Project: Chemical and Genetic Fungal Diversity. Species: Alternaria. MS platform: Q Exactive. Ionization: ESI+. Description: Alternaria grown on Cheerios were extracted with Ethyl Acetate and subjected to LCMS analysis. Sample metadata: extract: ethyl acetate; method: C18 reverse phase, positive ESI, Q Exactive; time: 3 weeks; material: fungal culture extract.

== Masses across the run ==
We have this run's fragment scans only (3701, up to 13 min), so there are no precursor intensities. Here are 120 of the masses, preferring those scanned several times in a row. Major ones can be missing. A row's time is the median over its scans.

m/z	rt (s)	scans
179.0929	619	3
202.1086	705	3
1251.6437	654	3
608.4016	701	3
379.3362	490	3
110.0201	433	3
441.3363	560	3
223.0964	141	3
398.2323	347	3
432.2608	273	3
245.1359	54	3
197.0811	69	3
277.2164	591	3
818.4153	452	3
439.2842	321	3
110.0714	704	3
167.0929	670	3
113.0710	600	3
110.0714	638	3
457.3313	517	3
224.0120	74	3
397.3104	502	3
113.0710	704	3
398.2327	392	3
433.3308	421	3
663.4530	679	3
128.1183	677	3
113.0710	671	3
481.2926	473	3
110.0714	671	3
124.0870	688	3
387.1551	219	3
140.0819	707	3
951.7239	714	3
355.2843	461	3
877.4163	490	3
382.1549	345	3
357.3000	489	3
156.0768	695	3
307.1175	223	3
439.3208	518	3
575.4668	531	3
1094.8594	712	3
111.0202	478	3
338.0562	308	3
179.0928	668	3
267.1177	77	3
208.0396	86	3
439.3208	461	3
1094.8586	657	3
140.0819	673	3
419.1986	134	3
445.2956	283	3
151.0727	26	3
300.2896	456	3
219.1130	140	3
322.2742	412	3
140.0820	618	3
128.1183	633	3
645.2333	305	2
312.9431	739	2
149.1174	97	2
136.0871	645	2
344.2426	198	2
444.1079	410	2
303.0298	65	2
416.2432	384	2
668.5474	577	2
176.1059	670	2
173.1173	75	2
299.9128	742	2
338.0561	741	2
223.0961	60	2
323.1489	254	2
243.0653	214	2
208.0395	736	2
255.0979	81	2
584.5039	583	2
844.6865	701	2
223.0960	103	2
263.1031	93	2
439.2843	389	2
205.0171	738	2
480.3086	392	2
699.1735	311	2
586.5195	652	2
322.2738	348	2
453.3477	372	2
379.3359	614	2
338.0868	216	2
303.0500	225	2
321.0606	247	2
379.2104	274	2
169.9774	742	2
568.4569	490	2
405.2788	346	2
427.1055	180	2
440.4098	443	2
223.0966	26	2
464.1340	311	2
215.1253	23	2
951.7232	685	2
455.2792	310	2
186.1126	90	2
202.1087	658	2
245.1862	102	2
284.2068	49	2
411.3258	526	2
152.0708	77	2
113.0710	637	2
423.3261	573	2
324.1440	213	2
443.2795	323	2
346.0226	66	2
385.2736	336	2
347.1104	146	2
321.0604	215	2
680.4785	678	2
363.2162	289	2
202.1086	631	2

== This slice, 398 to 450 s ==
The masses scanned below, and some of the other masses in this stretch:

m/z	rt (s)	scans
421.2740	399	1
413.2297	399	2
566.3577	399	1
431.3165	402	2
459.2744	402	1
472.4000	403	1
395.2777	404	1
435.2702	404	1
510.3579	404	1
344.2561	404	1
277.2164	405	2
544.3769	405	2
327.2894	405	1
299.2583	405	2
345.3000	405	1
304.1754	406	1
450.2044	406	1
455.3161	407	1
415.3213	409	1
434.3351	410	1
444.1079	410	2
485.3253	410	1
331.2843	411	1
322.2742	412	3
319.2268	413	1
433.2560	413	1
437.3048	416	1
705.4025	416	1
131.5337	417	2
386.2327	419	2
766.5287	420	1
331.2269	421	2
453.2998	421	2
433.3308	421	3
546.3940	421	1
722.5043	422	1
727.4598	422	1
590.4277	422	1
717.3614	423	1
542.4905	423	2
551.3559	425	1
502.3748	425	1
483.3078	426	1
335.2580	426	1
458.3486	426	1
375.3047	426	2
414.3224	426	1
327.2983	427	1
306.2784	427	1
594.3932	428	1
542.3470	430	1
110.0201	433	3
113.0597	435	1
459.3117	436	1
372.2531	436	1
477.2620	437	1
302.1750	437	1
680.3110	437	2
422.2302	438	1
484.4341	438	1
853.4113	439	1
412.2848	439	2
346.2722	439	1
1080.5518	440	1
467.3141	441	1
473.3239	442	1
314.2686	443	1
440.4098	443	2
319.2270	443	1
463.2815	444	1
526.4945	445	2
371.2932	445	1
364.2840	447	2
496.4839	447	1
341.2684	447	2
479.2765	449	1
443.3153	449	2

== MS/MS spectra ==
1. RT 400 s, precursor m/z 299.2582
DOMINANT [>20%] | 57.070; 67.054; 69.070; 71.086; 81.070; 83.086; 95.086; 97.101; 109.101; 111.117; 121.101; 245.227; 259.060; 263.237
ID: The ion is C18H35O3+.
Peaks:
263.237 = C18H31O+
245.227 = C18H29+
111.117 = C8H15+
109.101 = C8H13+
97.101 = C7H13+
95.086 = C7H11+
83.086 = C6H11+
81.070 = C6H9+
71.086 = C5H11+
69.070 = C5H9+
67.054 = C5H7+
57.070 = C4H9+

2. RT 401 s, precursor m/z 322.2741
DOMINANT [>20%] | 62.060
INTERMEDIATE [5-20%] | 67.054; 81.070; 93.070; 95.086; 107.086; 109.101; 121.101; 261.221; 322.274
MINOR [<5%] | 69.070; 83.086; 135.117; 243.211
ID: A weak lead: NAE 18:3, C20H35NO2, [M+H]+.
Peaks:
322.274 = precursor
261.221 = C18H29O+
243.211 = C18H27+
135.117 = C10H15+
109.101 = C8H13+
107.086 = C8H11+
95.086 = C7H11+
93.070 = C7H9+
81.070 = C6H9+
67.054 = C5H7+
62.060 = C2H8NO+

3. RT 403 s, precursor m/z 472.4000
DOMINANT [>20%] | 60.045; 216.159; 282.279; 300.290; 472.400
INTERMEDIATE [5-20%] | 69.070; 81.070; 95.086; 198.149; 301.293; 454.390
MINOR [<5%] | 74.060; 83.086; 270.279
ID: A weak lead: Cer 27:1;O4, C27H53NO5, [M+H]+.
Peaks:
472.400 = precursor
454.390 = C27H52NO4+
300.290 = C18H38NO2+
282.279 = C18H36NO+
270.279 = C17H36NO+
216.159 = C11H22NO3+
198.149 = C11H20NO2+
95.086 = C7H11+
83.086 = C6H11+
81.070 = C6H9+
74.060 = C3H8NO+
69.070 = C5H9+
60.045 = C2H6NO+

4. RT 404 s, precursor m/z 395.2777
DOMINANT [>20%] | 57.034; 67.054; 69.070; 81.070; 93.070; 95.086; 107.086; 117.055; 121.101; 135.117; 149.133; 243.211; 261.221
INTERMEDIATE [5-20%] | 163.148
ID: Likely formula C23H38O5 ([M+H]+, ion C23H39O5+). Likely class: Glycerolipids.
Peaks:
261.221 = C18H29O+
243.211 = C18H27+
163.148 = C12H19+
149.133 = C11H17+
135.117 = C10H15+
117.055 = C5H9O3+
107.086 = C8H11+
95.086 = C7H11+
93.070 = C7H9+
81.070 = C6H9+
69.070 = C5H9+
67.054 = C5H7+
57.034 = C3H5O+

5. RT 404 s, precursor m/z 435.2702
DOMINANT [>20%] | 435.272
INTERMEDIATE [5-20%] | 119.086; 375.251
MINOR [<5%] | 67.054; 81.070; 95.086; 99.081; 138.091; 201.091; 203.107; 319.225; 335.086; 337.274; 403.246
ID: Small ions: 138.091 C8H12NO+, 119.086 C9H11+, 99.081 C6H11O+, 95.086 C7H11+, 81.070 C6H9+, 67.054 C5H7+. No formula scored well. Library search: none.

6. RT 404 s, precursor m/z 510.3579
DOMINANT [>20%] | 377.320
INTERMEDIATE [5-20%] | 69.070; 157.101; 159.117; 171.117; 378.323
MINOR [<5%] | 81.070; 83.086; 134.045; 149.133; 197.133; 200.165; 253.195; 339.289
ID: Appears at about the same time as scan 3, and the two masses fit one molecule, C27H53NO5, as [M+H]+ there and [M+K]+ here. Going by this scan only: Best ion formula, uncertain: C32H48NO4+.
Peaks:
377.320 = C28H41+
171.117 = C13H15+
159.117 = C12H15+
157.101 = C12H13+
69.070 = C5H9+

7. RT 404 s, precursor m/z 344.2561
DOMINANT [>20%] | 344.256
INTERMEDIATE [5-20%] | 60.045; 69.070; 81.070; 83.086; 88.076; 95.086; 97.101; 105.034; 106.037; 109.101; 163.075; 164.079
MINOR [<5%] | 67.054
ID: A weak lead: NAE 18:3, C20H35NO2, [M+Na]+. Another ion of the same compound would help confirm this.
Peaks:
344.256 = precursor
163.075 = C10H11O2+
109.101 = C8H13+
105.034 = C7H5O+
97.101 = C7H13+
95.086 = C7H11+
88.076 = C4H10NO+
83.086 = C6H11+
81.070 = C6H9+
69.070 = C5H9+
67.054 = C5H7+
60.045 = C2H6NO+

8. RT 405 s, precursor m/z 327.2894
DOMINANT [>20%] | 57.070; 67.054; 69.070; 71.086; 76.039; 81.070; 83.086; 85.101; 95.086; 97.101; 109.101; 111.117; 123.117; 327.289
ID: The ion is C20H39O3+.
Peaks:
327.289 = precursor
123.117 = C9H15+
111.117 = C8H15+
109.101 = C8H13+
97.101 = C7H13+
95.086 = C7H11+
85.101 = C6H13+
83.086 = C6H11+
81.070 = C6H9+
71.086 = C5H11+
69.070 = C5H9+
67.054 = C5H7+
57.070 = C4H9+

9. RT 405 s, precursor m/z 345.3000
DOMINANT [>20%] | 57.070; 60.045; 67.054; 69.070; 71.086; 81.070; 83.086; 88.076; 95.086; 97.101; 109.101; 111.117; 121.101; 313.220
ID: Likely formula C20H40O4 ([M+H]+, ion C20H41O4+). Likely class: Fatty Acyls.
Peaks:
111.117 = C8H15+
109.101 = C8H13+
97.101 = C7H13+
95.086 = C7H11+
83.086 = C6H11+
81.070 = C6H9+
71.086 = C5H11+
69.070 = C5H9+
67.054 = C5H7+
57.070 = C4H9+

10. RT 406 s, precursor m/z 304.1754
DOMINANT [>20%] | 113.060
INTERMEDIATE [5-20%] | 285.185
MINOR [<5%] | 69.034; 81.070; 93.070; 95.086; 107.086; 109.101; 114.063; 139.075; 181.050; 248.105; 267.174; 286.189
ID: Likely formula C14H22O6 ([M+NH4]+, ion C14H26NO6+).
Peaks:
113.060 = C6H9O2+
Chance of each structure for C14H22O6 [M+NH4]+:
59% C=C(C)C(=O)OCCOCCOCCOC(=O)C(=C)C
41% something else

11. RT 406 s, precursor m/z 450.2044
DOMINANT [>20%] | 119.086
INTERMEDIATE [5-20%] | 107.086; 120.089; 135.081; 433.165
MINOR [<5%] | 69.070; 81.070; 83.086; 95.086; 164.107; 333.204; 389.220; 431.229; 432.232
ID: Best ion formula, uncertain: C25H33KNO4+. Another ion of the same compound would help confirm this.
Peaks:
135.081 = C9H11O+
119.086 = C9H11+
107.086 = C8H11+

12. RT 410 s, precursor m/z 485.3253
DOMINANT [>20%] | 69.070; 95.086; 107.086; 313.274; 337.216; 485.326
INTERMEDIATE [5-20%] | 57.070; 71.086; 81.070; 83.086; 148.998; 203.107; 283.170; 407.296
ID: Small ions: 107.086 C8H11+, 95.086 C7H11+, 83.086 C6H11+, 81.070 C6H9+, 71.086 C5H11+, 69.070 C5H9+, 57.070 C4H9+. Formula candidates: C30H45O5+, score 0.29. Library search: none.

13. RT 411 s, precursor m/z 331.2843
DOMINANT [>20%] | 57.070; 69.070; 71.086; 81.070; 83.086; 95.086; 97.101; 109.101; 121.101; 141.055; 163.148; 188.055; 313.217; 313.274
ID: Likely formula C19H38O4 ([M+H]+, ion C19H39O4+).
Peaks:
313.274 = C19H37O3+
163.148 = C12H19+
109.101 = C8H13+
97.101 = C7H13+
95.086 = C7H11+
83.086 = C6H11+
81.070 = C6H9+
71.086 = C5H11+
69.070 = C5H9+
57.070 = C4H9+

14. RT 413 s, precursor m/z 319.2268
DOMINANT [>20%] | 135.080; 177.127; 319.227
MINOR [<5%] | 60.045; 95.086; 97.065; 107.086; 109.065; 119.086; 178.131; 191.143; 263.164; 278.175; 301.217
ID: Likely formula C20H30O3 ([M+H]+, ion C20H31O3+).
Peaks:
319.227 = precursor
301.217 = C20H29O2+
263.164 = C16H23O3+
191.143 = C13H19O+
177.127 = C12H17O+
135.080 = C9H11O+
119.086 = C9H11+
109.065 = C7H9O+
107.086 = C8H11+
97.065 = C6H9O+
95.086 = C7H11+

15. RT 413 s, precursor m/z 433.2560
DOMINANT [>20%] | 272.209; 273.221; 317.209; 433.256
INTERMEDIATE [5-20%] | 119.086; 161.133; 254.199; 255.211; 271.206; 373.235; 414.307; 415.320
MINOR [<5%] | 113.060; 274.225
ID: Likely formula C23H38O6 ([M+Na]+, ion C23H38NaO6+).
Peaks:
433.256 = precursor
373.235 = C21H34NaO4+
317.209 = C18H30NaO3+
273.221 = C19H29O+
271.206 = C19H27O+
255.211 = C19H27+
161.133 = C12H17+
119.086 = C9H11+
113.060 = C6H9O2+

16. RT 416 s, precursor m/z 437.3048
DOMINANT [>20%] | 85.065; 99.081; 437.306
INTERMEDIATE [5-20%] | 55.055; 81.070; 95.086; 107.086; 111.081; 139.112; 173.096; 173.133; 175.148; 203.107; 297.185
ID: The ion is C29H41O3+.
Peaks:
437.306 = precursor
297.185 = C20H25O2+
203.107 = C13H15O2+
175.148 = C13H19+
173.133 = C13H17+
173.096 = C12H13O+
139.112 = C9H15O+
111.081 = C7H11O+
107.086 = C8H11+
99.081 = C6H11O+
95.086 = C7H11+
85.065 = C5H9O+
81.070 = C6H9+
55.055 = C4H7+

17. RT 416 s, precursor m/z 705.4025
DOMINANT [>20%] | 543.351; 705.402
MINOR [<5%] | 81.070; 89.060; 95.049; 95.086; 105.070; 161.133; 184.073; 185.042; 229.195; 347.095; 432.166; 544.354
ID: Likely formula C33H62O14 ([M+Na]+, ion C33H62NaO14+). Likely class: Glycerolipids.
Peaks:
705.402 = precursor
543.351 = C27H52NaO9+
347.095 = C12H20NaO10+
229.195 = C17H25+
89.060 = C4H9O2+
81.070 = C6H9+

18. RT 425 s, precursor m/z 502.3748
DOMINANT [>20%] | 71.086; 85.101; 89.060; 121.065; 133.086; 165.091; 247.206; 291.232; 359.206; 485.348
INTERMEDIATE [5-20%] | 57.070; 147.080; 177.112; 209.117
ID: Likely formula C27H48O7 ([M+NH4]+, ion C27H52NO7+). Likely class: Benzene and substituted derivatives.
Peaks:
485.348 = C27H49O7+
359.206 = C18H31O7+
247.206 = C17H27O+
209.117 = C12H17O3+
165.091 = C10H13O2+
147.080 = C10H11O+
121.065 = C8H9O+
85.101 = C6H13+
71.086 = C5H11+
57.070 = C4H9+
Chance of each structure for C27H48O7 [M+NH4]+:
21% CCCCCCC(C)(C)c1ccc(OCCOCCOCCOCCOCCOCCO)cc1
14% CCCCCCCCCc1ccc(OCCOCCOCCOCCOCCOCCO)cc1
65% something else

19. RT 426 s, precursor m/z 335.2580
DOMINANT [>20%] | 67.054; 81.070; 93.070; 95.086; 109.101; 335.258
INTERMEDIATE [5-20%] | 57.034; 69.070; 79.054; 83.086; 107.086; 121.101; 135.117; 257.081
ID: A weak lead: MG 18:3, C21H36O4, [M+H-H2O]+.
Peaks:
335.258 = precursor
135.117 = C10H15+
109.101 = C8H13+
107.086 = C8H11+
95.086 = C7H11+
93.070 = C7H9+
83.086 = C6H11+
81.070 = C6H9+
79.054 = C6H7+
69.070 = C5H9+
67.054 = C5H7+
57.034 = C3H5O+

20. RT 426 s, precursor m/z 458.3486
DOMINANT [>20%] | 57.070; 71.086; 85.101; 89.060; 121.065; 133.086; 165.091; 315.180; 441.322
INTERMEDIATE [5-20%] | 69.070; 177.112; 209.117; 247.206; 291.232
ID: Likely formula C25H44O6 ([M+NH4]+, ion C25H48NO6+). Likely class: Benzene and substituted derivatives.
Peaks:
441.322 = C25H45O6+
315.180 = C16H27O6+
247.206 = C17H27O+
209.117 = C12H17O3+
165.091 = C10H13O2+
121.065 = C8H9O+
85.101 = C6H13+
71.086 = C5H11+
69.070 = C5H9+
57.070 = C4H9+
Chance of each structure for C25H44O6 [M+NH4]+:
28% CCCCCCC(C)(C)c1ccc(OCCOCCOCCOCCOCCO)cc1
14% CCCCCCCCCc1ccc(OCCOCCOCCOCCOCCO)cc1
58% something else

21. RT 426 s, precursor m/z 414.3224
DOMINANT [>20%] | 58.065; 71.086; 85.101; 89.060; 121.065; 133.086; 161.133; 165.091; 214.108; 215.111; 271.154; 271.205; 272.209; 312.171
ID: The ion is C23H44NO5+. This scan alone may not settle the call.
Peaks:
271.154 = C14H23O5+
214.108 = C10H16NO4+
165.091 = C10H13O2+
161.133 = C12H17+
121.065 = C8H9O+
85.101 = C6H13+
71.086 = C5H11+

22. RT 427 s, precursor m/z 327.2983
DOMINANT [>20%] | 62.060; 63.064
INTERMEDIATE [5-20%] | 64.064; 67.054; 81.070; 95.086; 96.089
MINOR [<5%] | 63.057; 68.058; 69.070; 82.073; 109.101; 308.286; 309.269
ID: Small ions: 95.086 C7H11+, 81.070 C6H9+, 67.054 C5H7+, 62.060 C2H8NO+. No formula scored well. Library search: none.

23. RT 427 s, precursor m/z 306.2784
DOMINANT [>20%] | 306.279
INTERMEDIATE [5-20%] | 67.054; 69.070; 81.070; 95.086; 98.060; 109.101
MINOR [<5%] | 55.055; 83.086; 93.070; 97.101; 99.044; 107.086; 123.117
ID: Best ion formula, uncertain: C20H36NO+.
Peaks:
306.279 = precursor
123.117 = C9H15+
109.101 = C8H13+
107.086 = C8H11+
98.060 = C5H8NO+
97.101 = C7H13+
95.086 = C7H11+
93.070 = C7H9+
83.086 = C6H11+
81.070 = C6H9+
69.070 = C5H9+
67.054 = C5H7+
55.055 = C4H7+

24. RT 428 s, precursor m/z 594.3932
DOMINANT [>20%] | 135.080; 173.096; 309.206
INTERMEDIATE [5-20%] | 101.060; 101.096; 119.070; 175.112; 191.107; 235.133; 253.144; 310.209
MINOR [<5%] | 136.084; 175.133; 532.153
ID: Small ions: 135.080 C9H11O+, 119.070 C5H11O3+, 101.096 C6H13O+, 101.060 C5H9O2+. No formula scored well. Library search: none.

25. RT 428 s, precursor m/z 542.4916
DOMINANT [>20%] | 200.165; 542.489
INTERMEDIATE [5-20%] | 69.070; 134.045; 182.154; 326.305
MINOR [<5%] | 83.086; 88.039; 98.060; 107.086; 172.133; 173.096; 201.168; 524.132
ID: Small ions: 69.070 C5H9+. Formula candidates: C36H64NO2+, score 0.25. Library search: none.

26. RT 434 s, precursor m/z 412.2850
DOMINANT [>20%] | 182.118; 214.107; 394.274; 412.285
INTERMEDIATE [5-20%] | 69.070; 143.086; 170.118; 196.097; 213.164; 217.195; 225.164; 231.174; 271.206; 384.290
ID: The ion is C26H38NO3+.
Peaks:
412.285 = precursor
394.274 = C26H36NO2+
384.290 = C25H38NO2+
271.206 = C19H27O+
231.174 = C16H23O+
225.164 = C17H21+
217.195 = C16H25+
213.164 = C16H21+
196.097 = C10H14NO3+
182.118 = C10H16NO2+
170.118 = C9H16NO2+
143.086 = C11H11+
69.070 = C5H9+

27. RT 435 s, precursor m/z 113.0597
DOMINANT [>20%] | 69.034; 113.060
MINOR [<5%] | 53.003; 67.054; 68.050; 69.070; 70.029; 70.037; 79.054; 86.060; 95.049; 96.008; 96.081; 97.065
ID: [M+H-H2O]+ of C6H10O3; best candidate, uncertain: (Hydroxyethyl)methacrylate, C=C(C)C(=O)OCCO.
Peaks:
113.060 = precursor
69.070 = C5H9+
69.034 = C4H5O+
Chance of each structure for C6H10O3 [M+H-H2O]+:
67% (Hydroxyethyl)methacrylate, C=C(C)C(=O)OCCO
33% something else

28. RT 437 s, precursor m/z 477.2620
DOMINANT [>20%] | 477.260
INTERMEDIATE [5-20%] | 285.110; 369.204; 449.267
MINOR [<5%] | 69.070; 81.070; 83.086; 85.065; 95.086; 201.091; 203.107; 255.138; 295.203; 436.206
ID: Best ion formula, uncertain: C28H38NaO5+. Another ion of the same compound would help confirm this.
Peaks:
477.260 = precursor
449.267 = C27H38NaO4+
369.204 = C21H30NaO4+
295.203 = C19H28NaO+
285.110 = C15H18NaO4+
255.138 = C17H19O2+
203.107 = C13H15O2+
201.091 = C13H13O2+
95.086 = C7H11+
85.065 = C5H9O+
83.086 = C6H11+
81.070 = C6H9+
69.070 = C5H9+

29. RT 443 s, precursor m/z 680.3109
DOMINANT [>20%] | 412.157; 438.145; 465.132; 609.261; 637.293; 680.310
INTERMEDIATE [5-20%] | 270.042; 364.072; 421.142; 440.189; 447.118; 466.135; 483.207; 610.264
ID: No formula scored well. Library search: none.

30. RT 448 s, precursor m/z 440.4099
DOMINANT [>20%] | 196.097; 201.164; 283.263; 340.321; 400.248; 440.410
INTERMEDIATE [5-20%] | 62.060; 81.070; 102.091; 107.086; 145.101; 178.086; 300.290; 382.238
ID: Best ion formula, uncertain: C27H54NO3+.
Peaks:
440.410 = precursor
340.321 = C21H42NO2+
300.290 = C18H38NO2+
283.263 = C18H35O2+
201.164 = C15H21+
145.101 = C11H13+
107.086 = C8H11+
102.091 = C5H12NO+
81.070 = C6H9+
62.060 = C2H8NO+
Chance of each structure for C27H53NO3 [M+H]+:
14% CCCCCCCCCCCCCCCC(=O)OCCN1C(C)(C)CC(O)CC1(C)C (in silico)
86% something else

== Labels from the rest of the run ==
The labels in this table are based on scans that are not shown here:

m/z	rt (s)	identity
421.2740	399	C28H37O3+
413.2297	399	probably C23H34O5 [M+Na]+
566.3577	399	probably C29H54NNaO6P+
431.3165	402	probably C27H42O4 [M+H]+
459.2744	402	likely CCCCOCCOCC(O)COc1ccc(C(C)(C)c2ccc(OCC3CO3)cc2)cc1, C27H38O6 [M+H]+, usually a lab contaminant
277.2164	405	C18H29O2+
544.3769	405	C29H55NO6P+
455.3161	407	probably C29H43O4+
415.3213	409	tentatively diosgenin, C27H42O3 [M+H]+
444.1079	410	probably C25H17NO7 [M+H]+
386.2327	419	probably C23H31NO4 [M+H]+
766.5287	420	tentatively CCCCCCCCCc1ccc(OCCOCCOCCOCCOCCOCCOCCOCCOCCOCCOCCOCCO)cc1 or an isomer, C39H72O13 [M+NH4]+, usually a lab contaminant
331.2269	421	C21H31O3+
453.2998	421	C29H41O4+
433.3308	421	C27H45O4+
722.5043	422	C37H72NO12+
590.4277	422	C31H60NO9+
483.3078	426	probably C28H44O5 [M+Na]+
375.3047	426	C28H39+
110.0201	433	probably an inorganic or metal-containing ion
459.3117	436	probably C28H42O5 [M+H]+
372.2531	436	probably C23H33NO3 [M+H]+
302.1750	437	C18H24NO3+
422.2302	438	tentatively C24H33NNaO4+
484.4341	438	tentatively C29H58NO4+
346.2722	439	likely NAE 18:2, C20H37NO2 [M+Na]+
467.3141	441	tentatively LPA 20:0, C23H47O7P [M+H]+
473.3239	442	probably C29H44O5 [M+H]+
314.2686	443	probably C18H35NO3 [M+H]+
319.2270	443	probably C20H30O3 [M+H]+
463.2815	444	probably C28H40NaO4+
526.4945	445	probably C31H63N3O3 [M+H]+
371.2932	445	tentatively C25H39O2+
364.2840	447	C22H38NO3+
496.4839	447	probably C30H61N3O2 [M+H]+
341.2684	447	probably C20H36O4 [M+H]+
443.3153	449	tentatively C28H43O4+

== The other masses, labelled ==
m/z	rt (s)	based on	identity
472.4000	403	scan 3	tentatively Cer 27:1;O4, C27H53NO5 [M+H]+
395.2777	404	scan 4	probably C23H38O5 [M+H]+
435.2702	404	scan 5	unknown
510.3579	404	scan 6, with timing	tentatively C32H48NO4+, though it may just be [M+K]+ of the molecule that gives 472.4000 (tentatively Cer 27:1;O4)
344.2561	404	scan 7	tentatively NAE 18:3, C20H35NO2 [M+Na]+
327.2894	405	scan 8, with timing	probably [M+H-H2O]+ of the molecule that gives 345.3000 (C20H40O4)
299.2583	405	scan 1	C18H35O3+
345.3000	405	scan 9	probably C20H40O4 [M+H]+
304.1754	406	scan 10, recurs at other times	probably C14H22O6 [M+NH4]+ (perhaps background, or a peak's tail)
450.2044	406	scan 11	tentatively C25H33KNO4+
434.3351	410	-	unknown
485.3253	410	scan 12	unknown
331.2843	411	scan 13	probably C19H38O4 [M+H]+
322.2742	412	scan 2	tentatively NAE 18:3, C20H35NO2 [M+H]+
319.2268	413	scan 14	probably C20H30O3 [M+H]+
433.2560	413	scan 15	probably C23H38O6 [M+Na]+
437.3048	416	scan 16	C29H41O3+
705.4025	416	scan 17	probably C33H62O14 [M+Na]+
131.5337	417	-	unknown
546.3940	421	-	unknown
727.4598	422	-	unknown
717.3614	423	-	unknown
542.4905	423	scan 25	unknown
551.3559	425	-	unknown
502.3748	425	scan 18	probably C27H48O7 [M+NH4]+
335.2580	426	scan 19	tentatively MG 18:3, C21H36O4 [M+H-H2O]+
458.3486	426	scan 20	probably C25H44O6 [M+NH4]+
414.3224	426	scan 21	probably C23H44NO5+
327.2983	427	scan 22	unknown
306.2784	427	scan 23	tentatively C20H36NO+
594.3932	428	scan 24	unknown
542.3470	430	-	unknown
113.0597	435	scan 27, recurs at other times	tentatively (Hydroxyethyl)methacrylate, C6H10O3 [M+H-H2O]+, usually a lab contaminant (perhaps background, or a peak's tail)
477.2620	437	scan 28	tentatively C28H38NaO5+
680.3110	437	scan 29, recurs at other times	unknown (perhaps background, or a peak's tail)
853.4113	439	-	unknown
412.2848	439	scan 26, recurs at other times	C26H38NO3+ (perhaps background, or a peak's tail)
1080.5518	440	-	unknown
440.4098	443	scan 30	tentatively C27H54NO3+
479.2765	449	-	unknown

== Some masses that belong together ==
- At 405 s, 2 masses probably come from one molecule, C20H40O4: 345.3000 [M+H]+ and 327.2894 [M+H-H2O]+.